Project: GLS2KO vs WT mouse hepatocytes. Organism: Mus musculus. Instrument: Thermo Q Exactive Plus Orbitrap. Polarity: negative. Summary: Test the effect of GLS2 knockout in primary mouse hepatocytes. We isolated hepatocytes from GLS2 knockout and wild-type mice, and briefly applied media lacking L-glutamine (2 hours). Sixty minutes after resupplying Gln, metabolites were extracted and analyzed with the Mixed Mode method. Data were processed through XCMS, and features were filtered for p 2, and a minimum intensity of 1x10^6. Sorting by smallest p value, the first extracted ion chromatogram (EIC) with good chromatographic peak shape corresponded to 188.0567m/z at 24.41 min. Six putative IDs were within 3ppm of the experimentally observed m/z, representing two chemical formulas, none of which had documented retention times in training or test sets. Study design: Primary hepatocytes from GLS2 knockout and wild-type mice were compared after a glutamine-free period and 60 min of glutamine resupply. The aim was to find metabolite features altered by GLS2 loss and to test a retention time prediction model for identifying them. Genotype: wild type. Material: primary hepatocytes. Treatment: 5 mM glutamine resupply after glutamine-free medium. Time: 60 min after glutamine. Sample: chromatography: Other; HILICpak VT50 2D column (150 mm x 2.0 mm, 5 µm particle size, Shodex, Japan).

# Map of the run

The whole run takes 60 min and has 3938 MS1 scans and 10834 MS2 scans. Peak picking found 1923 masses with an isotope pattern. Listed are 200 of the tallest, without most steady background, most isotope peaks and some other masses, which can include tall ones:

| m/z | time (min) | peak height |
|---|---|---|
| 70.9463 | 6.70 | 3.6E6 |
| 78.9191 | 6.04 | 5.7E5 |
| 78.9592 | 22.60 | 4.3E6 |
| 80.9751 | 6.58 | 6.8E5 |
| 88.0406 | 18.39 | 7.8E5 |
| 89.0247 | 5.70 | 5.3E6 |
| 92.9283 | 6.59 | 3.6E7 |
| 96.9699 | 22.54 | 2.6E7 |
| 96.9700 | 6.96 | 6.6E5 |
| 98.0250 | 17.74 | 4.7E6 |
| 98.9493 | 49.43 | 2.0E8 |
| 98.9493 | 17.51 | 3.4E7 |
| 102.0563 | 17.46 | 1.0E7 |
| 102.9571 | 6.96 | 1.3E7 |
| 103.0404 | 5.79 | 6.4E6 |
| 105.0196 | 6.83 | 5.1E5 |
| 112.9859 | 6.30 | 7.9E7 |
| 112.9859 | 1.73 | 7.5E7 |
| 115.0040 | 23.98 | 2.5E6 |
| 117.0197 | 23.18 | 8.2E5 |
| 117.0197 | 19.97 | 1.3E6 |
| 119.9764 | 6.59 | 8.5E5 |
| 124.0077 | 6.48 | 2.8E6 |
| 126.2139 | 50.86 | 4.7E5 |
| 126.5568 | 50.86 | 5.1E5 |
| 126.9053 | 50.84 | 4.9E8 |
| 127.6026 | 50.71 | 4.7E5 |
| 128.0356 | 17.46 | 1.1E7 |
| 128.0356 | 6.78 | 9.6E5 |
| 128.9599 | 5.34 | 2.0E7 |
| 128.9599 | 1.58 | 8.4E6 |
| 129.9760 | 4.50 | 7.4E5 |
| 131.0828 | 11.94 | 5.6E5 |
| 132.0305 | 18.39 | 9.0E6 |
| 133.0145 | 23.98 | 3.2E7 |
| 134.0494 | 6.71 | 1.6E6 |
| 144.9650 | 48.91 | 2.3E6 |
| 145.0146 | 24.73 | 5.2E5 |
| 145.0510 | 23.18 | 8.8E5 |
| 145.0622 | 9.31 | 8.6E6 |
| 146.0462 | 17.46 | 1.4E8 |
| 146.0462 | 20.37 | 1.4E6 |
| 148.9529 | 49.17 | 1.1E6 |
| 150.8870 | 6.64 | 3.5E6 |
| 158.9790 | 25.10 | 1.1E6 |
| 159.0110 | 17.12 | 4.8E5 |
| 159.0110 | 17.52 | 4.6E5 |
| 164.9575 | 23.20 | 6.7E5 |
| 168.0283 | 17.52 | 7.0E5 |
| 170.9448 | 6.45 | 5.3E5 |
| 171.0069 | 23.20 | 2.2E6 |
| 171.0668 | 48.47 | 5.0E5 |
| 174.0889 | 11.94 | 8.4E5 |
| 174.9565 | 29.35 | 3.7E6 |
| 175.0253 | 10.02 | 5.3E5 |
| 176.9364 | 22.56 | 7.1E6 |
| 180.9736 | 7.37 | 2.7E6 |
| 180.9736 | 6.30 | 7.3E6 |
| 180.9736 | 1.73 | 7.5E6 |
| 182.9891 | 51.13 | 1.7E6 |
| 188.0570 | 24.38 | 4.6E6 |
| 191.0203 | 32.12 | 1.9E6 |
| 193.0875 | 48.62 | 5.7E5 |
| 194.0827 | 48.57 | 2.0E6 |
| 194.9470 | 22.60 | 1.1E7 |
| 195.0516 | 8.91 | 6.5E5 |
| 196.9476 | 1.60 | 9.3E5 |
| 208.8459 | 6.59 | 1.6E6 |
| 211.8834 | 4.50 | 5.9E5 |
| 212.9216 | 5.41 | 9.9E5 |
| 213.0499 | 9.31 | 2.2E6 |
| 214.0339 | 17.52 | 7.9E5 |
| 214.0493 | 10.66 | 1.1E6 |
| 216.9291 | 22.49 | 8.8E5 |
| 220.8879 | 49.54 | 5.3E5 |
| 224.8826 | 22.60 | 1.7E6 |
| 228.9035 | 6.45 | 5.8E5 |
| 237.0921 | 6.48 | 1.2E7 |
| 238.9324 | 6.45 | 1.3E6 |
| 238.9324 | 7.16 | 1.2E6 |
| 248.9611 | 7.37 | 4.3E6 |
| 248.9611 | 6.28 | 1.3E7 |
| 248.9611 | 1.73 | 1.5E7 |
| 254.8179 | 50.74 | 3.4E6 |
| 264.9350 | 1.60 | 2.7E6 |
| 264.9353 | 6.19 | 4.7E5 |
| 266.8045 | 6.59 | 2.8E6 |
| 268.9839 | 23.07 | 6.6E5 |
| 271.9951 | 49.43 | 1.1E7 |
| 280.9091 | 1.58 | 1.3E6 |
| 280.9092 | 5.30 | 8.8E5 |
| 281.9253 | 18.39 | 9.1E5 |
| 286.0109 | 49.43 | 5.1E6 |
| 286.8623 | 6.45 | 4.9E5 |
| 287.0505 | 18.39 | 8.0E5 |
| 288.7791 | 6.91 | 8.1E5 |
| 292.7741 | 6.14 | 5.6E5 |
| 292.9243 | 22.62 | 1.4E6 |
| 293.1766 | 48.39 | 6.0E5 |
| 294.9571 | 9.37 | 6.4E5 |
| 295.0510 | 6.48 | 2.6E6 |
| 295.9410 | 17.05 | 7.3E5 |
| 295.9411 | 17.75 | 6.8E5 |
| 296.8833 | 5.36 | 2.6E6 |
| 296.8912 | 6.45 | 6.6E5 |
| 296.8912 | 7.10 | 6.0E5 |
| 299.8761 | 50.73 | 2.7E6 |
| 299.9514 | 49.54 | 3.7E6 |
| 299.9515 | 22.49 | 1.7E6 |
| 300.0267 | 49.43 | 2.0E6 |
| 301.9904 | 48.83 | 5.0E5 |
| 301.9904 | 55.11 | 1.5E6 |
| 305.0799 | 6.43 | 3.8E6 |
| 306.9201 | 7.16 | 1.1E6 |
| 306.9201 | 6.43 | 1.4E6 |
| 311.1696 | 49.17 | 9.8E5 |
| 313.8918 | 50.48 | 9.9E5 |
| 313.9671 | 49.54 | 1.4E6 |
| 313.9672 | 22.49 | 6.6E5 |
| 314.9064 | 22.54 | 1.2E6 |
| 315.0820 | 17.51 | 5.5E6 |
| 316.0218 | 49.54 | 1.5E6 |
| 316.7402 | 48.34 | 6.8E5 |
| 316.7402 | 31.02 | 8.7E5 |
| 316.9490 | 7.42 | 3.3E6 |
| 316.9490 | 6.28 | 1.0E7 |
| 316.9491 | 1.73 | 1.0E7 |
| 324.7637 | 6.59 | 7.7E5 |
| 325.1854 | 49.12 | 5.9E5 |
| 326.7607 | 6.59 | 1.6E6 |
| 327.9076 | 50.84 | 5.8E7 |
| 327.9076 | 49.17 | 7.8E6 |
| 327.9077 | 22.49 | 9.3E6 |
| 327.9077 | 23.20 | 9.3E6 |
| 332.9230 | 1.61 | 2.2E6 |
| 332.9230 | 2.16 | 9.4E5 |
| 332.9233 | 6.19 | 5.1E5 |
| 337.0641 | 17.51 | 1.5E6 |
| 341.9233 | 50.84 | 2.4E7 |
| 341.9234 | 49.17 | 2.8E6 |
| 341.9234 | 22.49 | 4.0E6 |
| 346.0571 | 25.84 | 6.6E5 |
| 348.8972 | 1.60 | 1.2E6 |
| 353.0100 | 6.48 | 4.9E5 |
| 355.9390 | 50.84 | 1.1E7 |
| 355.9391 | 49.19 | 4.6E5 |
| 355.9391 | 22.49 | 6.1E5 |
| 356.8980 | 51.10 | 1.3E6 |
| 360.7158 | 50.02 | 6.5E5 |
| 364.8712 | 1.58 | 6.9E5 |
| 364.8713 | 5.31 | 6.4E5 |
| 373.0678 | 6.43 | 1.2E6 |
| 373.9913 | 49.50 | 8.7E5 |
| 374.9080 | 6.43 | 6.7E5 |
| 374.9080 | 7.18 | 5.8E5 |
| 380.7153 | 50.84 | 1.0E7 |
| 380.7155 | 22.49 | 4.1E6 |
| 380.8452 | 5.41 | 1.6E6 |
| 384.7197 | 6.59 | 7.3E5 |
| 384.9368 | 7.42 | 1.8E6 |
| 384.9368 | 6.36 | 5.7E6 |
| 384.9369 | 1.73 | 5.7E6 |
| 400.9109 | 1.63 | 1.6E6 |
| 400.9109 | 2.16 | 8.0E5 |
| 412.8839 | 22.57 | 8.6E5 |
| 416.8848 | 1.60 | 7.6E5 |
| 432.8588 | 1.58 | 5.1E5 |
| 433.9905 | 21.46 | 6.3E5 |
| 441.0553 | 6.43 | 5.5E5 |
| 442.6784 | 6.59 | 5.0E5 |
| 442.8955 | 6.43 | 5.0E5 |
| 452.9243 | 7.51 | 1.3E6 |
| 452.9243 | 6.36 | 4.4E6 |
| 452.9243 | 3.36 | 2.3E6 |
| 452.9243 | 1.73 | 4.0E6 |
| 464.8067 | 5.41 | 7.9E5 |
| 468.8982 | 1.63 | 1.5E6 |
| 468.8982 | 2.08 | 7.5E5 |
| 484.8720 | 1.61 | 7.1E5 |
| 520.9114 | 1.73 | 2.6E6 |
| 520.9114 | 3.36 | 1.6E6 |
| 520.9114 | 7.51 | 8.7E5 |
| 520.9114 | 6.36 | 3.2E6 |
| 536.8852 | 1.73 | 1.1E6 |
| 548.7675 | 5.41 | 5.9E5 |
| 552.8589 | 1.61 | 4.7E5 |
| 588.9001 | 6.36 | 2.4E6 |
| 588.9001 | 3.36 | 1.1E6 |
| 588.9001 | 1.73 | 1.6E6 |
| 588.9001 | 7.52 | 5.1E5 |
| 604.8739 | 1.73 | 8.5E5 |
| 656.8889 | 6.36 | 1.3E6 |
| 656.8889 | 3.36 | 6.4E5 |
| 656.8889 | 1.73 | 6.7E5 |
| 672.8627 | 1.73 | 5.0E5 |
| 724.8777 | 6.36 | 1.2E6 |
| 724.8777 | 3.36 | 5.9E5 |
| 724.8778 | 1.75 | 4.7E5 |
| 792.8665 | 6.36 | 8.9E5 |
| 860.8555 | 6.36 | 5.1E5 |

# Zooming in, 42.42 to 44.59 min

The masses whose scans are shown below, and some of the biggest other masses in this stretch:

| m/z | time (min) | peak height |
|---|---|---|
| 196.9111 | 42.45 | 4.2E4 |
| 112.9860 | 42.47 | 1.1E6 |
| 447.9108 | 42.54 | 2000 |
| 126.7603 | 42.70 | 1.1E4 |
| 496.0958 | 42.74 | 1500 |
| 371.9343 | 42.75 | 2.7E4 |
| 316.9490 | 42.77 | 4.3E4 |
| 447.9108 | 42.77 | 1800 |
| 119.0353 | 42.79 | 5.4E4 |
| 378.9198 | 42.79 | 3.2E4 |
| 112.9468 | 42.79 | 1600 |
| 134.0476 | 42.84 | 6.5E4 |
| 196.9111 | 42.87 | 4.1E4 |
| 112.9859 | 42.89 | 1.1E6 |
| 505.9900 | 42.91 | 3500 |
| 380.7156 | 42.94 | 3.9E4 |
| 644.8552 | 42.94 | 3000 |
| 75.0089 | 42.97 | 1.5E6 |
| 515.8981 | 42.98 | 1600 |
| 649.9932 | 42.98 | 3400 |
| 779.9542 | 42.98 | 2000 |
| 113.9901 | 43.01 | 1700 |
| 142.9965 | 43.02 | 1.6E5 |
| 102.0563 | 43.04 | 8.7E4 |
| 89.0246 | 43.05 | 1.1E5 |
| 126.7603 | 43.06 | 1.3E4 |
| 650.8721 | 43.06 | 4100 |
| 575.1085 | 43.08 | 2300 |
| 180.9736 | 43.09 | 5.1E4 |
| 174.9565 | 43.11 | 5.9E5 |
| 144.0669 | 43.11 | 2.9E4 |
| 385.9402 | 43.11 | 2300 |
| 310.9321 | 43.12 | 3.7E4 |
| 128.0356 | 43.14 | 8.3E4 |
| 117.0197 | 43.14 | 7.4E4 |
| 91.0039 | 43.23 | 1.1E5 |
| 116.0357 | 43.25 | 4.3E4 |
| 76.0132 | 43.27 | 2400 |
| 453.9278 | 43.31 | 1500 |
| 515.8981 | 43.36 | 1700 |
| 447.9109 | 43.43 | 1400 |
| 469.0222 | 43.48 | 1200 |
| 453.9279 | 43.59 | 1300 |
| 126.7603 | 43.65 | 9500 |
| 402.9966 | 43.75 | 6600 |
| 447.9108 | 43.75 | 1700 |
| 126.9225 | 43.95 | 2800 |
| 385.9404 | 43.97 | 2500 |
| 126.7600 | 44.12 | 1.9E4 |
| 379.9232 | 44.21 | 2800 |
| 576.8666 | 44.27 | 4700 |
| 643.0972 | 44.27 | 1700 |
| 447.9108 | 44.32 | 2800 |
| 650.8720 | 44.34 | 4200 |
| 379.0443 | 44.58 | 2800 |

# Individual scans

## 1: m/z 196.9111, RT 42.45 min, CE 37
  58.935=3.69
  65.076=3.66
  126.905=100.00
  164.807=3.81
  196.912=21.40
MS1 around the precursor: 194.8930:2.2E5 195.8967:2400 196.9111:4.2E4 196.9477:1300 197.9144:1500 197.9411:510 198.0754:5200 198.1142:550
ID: Reads as inorganic or metal-containing ion. Estimated probability 0.65.

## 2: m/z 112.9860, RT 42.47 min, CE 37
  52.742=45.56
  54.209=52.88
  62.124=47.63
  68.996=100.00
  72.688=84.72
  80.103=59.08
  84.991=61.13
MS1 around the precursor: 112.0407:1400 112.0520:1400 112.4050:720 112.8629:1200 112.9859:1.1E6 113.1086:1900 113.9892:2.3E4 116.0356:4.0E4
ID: Likely formula C2HF3O2 ([M-H]-, ion C2F3O2-). Much of the strong signal is not assigned to this ion.

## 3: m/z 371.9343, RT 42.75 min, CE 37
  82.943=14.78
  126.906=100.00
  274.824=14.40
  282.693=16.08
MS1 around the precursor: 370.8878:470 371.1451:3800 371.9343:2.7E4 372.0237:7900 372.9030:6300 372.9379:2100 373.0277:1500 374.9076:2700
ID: Reads as inorganic or metal-containing ion. Estimated probability 0.65.

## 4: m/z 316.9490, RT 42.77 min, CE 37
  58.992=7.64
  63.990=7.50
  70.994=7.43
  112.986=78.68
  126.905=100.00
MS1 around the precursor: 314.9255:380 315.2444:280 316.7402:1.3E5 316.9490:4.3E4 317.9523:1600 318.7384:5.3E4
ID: Reads as inorganic or metal-containing ion. Estimated probability 0.65. The spectrum may be mixed.

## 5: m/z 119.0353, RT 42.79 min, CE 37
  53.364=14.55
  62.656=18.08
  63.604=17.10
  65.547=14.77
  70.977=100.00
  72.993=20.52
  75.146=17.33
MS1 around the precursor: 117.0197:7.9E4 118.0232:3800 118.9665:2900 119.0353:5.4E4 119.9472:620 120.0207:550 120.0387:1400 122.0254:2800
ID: The ion is C4H7O4-. This scan alone may not settle the call. Much of the strong signal is not assigned to this ion.

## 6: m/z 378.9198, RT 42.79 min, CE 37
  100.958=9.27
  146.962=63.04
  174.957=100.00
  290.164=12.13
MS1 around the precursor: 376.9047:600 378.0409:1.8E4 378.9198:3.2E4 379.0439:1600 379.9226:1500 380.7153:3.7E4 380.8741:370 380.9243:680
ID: Reads as inorganic or metal-containing ion. Estimated probability 0.65.

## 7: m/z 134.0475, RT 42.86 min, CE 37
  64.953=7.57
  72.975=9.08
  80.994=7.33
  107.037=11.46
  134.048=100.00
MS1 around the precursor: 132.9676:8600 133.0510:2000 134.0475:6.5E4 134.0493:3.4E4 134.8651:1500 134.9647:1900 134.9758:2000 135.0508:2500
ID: Tentatively Adenine, Nc1nc[nH]c2ncnc1-2 or a related isomer (C5H5N5, [M-H]-).

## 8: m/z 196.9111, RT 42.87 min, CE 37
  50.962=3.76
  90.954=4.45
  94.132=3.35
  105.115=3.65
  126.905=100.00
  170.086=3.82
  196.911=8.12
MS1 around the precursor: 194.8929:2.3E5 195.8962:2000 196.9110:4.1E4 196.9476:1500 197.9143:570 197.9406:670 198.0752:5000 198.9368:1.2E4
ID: Reads as inorganic or metal-containing ion. Estimated probability 0.65.

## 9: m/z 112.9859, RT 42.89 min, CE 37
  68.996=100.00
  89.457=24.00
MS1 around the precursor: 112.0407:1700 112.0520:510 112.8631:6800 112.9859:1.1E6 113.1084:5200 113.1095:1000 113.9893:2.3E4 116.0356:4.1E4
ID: Likely formula C2HF3O2 ([M-H]-, ion C2F3O2-). This scan alone may not settle the call. Estimated probability 0.91.
Peak formulas, by exact mass:
  68.996 CF3-
Ranked candidates for C2HF3O2 [M-H]-:
  Trifluoroacetic acid, O=C(O)C(F)(F)F, p=0.38
  2,2-difluoro-2-hydroxyacetyl fluoride, O=C(F)C(O)(F)F, p=0.19
  not listed, p=0.43

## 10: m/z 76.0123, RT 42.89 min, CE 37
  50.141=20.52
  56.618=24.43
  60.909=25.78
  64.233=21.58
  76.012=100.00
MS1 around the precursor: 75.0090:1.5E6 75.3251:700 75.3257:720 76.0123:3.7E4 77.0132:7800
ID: The ion is C2H3O3-. What was isolated is the M+1 isotope of that ion.

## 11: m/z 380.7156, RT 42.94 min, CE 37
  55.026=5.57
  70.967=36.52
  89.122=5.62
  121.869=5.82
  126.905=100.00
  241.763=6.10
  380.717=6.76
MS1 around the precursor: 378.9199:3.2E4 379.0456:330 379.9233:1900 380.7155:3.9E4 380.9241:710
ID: Reads as inorganic or metal-containing ion. Estimated probability 0.65.

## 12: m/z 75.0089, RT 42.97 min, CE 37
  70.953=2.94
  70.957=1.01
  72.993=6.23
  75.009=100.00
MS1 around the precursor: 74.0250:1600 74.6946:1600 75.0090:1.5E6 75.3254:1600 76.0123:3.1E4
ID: The ion is C2H3O3-.

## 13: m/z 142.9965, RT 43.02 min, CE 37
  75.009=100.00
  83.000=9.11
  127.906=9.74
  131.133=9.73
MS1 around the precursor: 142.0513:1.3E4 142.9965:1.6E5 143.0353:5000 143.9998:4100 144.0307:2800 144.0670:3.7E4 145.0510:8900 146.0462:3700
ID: Tentatively Glycolic acid, O=C(O)CO (C2H4O3, [M-H+HCOONa]-). Another ion of the same compound would help confirm this. Estimated probability 0.56.
Peak formulas, by exact mass:
  75.009 C2H3O3-

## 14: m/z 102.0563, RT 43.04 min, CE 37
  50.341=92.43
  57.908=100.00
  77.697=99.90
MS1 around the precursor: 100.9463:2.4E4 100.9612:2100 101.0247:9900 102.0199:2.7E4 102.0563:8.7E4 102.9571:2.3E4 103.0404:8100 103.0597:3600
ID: Tentative composition C4H8NO2-. Possibly formed in the source. Much of the strong signal is not assigned to this ion.

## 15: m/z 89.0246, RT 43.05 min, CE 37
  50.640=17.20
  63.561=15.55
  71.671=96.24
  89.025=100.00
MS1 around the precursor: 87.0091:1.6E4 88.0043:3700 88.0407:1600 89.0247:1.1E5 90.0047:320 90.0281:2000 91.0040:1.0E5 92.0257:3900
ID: Tentative composition C3H5O3-. This scan alone may not settle the call. Much of the strong signal is not assigned to this ion.

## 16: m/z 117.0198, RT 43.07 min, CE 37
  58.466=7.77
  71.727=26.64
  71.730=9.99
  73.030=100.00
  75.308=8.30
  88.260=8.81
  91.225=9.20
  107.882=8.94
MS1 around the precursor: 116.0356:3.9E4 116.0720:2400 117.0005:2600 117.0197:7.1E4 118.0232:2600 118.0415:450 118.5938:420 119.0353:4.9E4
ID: The ion is C4H5O4-. This scan alone may not settle the call. Estimated probability 0.98.
Peak formulas, by exact mass:
  73.030 C3H5O2-

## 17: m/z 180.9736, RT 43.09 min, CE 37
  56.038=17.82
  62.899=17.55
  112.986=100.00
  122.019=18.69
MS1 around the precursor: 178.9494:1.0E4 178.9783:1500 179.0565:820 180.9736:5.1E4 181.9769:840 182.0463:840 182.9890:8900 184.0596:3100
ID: Reads as inorganic or metal-containing ion. Estimated probability 0.65.

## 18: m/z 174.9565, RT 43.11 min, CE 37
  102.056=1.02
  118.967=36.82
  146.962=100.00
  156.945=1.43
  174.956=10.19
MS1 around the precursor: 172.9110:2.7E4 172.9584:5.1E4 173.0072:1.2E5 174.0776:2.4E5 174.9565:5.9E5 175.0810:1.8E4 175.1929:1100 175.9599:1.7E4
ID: Reads as inorganic or metal-containing ion. Estimated probability 0.80.

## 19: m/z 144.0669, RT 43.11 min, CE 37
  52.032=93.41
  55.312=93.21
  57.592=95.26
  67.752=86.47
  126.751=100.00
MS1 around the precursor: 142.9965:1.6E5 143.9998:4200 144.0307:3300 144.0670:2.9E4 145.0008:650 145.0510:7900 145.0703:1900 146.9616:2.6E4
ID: The ion is C6H10NO3-. This scan alone may not settle the call. Much of the strong signal is not assigned to this ion.

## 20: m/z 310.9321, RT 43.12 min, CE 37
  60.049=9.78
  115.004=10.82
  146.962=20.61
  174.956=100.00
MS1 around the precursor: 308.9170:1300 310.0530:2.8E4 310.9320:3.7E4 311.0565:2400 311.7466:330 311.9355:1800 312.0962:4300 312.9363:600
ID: Reads as inorganic or metal-containing ion. Estimated probability 0.65.

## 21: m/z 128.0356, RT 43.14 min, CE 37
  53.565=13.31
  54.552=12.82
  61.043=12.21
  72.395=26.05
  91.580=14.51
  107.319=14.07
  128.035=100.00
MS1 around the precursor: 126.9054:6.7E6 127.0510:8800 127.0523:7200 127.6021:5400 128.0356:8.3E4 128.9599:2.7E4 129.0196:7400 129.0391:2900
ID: The ion is C5H6NO3-. This scan alone may not settle the call.

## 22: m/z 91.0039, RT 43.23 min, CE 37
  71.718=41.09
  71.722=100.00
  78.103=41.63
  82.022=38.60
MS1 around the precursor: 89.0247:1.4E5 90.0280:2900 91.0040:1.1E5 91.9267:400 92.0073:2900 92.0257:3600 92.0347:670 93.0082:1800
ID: Tentative composition C2H3O4-. Another ion of the same compound would help confirm this. Much of the strong signal is not assigned to this ion.

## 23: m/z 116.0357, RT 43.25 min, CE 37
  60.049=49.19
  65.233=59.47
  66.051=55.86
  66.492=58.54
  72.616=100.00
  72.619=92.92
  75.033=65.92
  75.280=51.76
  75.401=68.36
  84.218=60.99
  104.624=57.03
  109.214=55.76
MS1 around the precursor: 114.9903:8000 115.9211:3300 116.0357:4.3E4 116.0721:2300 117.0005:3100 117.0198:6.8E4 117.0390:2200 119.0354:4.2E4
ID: The ion is C4H6NO3-. Much of the strong signal is not assigned to this ion.

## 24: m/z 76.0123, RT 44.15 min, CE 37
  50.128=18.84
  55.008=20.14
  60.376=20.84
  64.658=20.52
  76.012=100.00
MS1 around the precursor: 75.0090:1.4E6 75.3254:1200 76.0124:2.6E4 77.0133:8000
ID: The ion is C2H3O3-. What was isolated is the M+1 isotope of that ion.

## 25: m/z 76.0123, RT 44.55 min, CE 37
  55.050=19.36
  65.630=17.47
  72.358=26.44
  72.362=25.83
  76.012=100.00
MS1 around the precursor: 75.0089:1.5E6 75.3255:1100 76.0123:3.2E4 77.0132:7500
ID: The ion is C2H3O3-. What was isolated is the M+1 isotope of that ion.

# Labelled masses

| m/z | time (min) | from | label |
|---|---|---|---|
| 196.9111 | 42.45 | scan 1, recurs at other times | probably an inorganic or metal-containing ion (perhaps background, or a peak's tail) |
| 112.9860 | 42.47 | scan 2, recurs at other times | probably C2HF3O2 [M-H]- (the spectrum may be mixed) (perhaps background, or a peak's tail) |
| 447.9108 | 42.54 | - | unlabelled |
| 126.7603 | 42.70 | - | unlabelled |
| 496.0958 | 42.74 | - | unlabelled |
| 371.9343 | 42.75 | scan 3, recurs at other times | probably an inorganic or metal-containing ion (perhaps background, or a peak's tail) |
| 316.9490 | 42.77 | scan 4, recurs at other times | probably an inorganic or metal-containing ion (perhaps background, or a peak's tail) |
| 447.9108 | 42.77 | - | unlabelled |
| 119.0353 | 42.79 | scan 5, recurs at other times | probably C4H7O4- (the spectrum may be mixed) (perhaps background, or a peak's tail) |
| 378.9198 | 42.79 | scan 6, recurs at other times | probably an inorganic or metal-containing ion (perhaps background, or a peak's tail) |
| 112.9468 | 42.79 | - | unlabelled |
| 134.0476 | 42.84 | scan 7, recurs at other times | tentatively Adenine or an isomer, C5H5N5 [M-H]- (perhaps background, or a peak's tail) |
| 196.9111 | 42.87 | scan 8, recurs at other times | probably an inorganic or metal-containing ion (perhaps background, or a peak's tail) |
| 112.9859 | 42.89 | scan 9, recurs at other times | probably C2HF3O2 [M-H]- (perhaps background, or a peak's tail) |
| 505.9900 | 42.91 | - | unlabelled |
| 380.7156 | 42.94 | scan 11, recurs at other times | probably an inorganic or metal-containing ion (perhaps background, or a peak's tail) |
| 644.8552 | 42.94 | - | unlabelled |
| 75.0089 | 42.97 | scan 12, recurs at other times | probably C2H3O3- (perhaps background, or a peak's tail) |
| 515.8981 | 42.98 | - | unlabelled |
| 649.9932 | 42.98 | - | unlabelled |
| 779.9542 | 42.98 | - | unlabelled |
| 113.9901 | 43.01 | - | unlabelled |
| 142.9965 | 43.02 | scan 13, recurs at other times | tentatively Glycolic acid, C2H4O3 [M-H+HCOONa]- (perhaps background, or a peak's tail) |
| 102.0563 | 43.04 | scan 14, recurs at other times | tentatively C4H8NO2- (the spectrum may be mixed) (perhaps background, or a peak's tail) |
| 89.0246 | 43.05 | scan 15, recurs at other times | tentatively C3H5O3- (the spectrum may be mixed) (perhaps background, or a peak's tail) |
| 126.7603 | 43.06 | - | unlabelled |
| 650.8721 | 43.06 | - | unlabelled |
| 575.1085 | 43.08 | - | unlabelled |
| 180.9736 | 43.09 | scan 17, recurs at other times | probably an inorganic or metal-containing ion (perhaps background, or a peak's tail) |
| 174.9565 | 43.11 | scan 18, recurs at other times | probably an inorganic or metal-containing ion (perhaps background, or a peak's tail) |
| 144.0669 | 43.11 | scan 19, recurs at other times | probably C6H10NO3- (the spectrum may be mixed) (perhaps background, or a peak's tail) |
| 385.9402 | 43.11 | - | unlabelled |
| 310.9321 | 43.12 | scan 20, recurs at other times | probably an inorganic or metal-containing ion (perhaps background, or a peak's tail) |
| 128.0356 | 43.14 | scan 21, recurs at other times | probably C5H6NO3- (perhaps background, or a peak's tail) |
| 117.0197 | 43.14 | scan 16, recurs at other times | probably C4H5O4- (perhaps background, or a peak's tail) |
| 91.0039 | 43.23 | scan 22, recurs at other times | tentatively C2H3O4- (the spectrum may be mixed) (perhaps background, or a peak's tail) |
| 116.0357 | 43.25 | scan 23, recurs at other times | probably C4H6NO3- (the spectrum may be mixed) (perhaps background, or a peak's tail) |
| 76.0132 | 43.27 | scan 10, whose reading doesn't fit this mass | unlabelled |
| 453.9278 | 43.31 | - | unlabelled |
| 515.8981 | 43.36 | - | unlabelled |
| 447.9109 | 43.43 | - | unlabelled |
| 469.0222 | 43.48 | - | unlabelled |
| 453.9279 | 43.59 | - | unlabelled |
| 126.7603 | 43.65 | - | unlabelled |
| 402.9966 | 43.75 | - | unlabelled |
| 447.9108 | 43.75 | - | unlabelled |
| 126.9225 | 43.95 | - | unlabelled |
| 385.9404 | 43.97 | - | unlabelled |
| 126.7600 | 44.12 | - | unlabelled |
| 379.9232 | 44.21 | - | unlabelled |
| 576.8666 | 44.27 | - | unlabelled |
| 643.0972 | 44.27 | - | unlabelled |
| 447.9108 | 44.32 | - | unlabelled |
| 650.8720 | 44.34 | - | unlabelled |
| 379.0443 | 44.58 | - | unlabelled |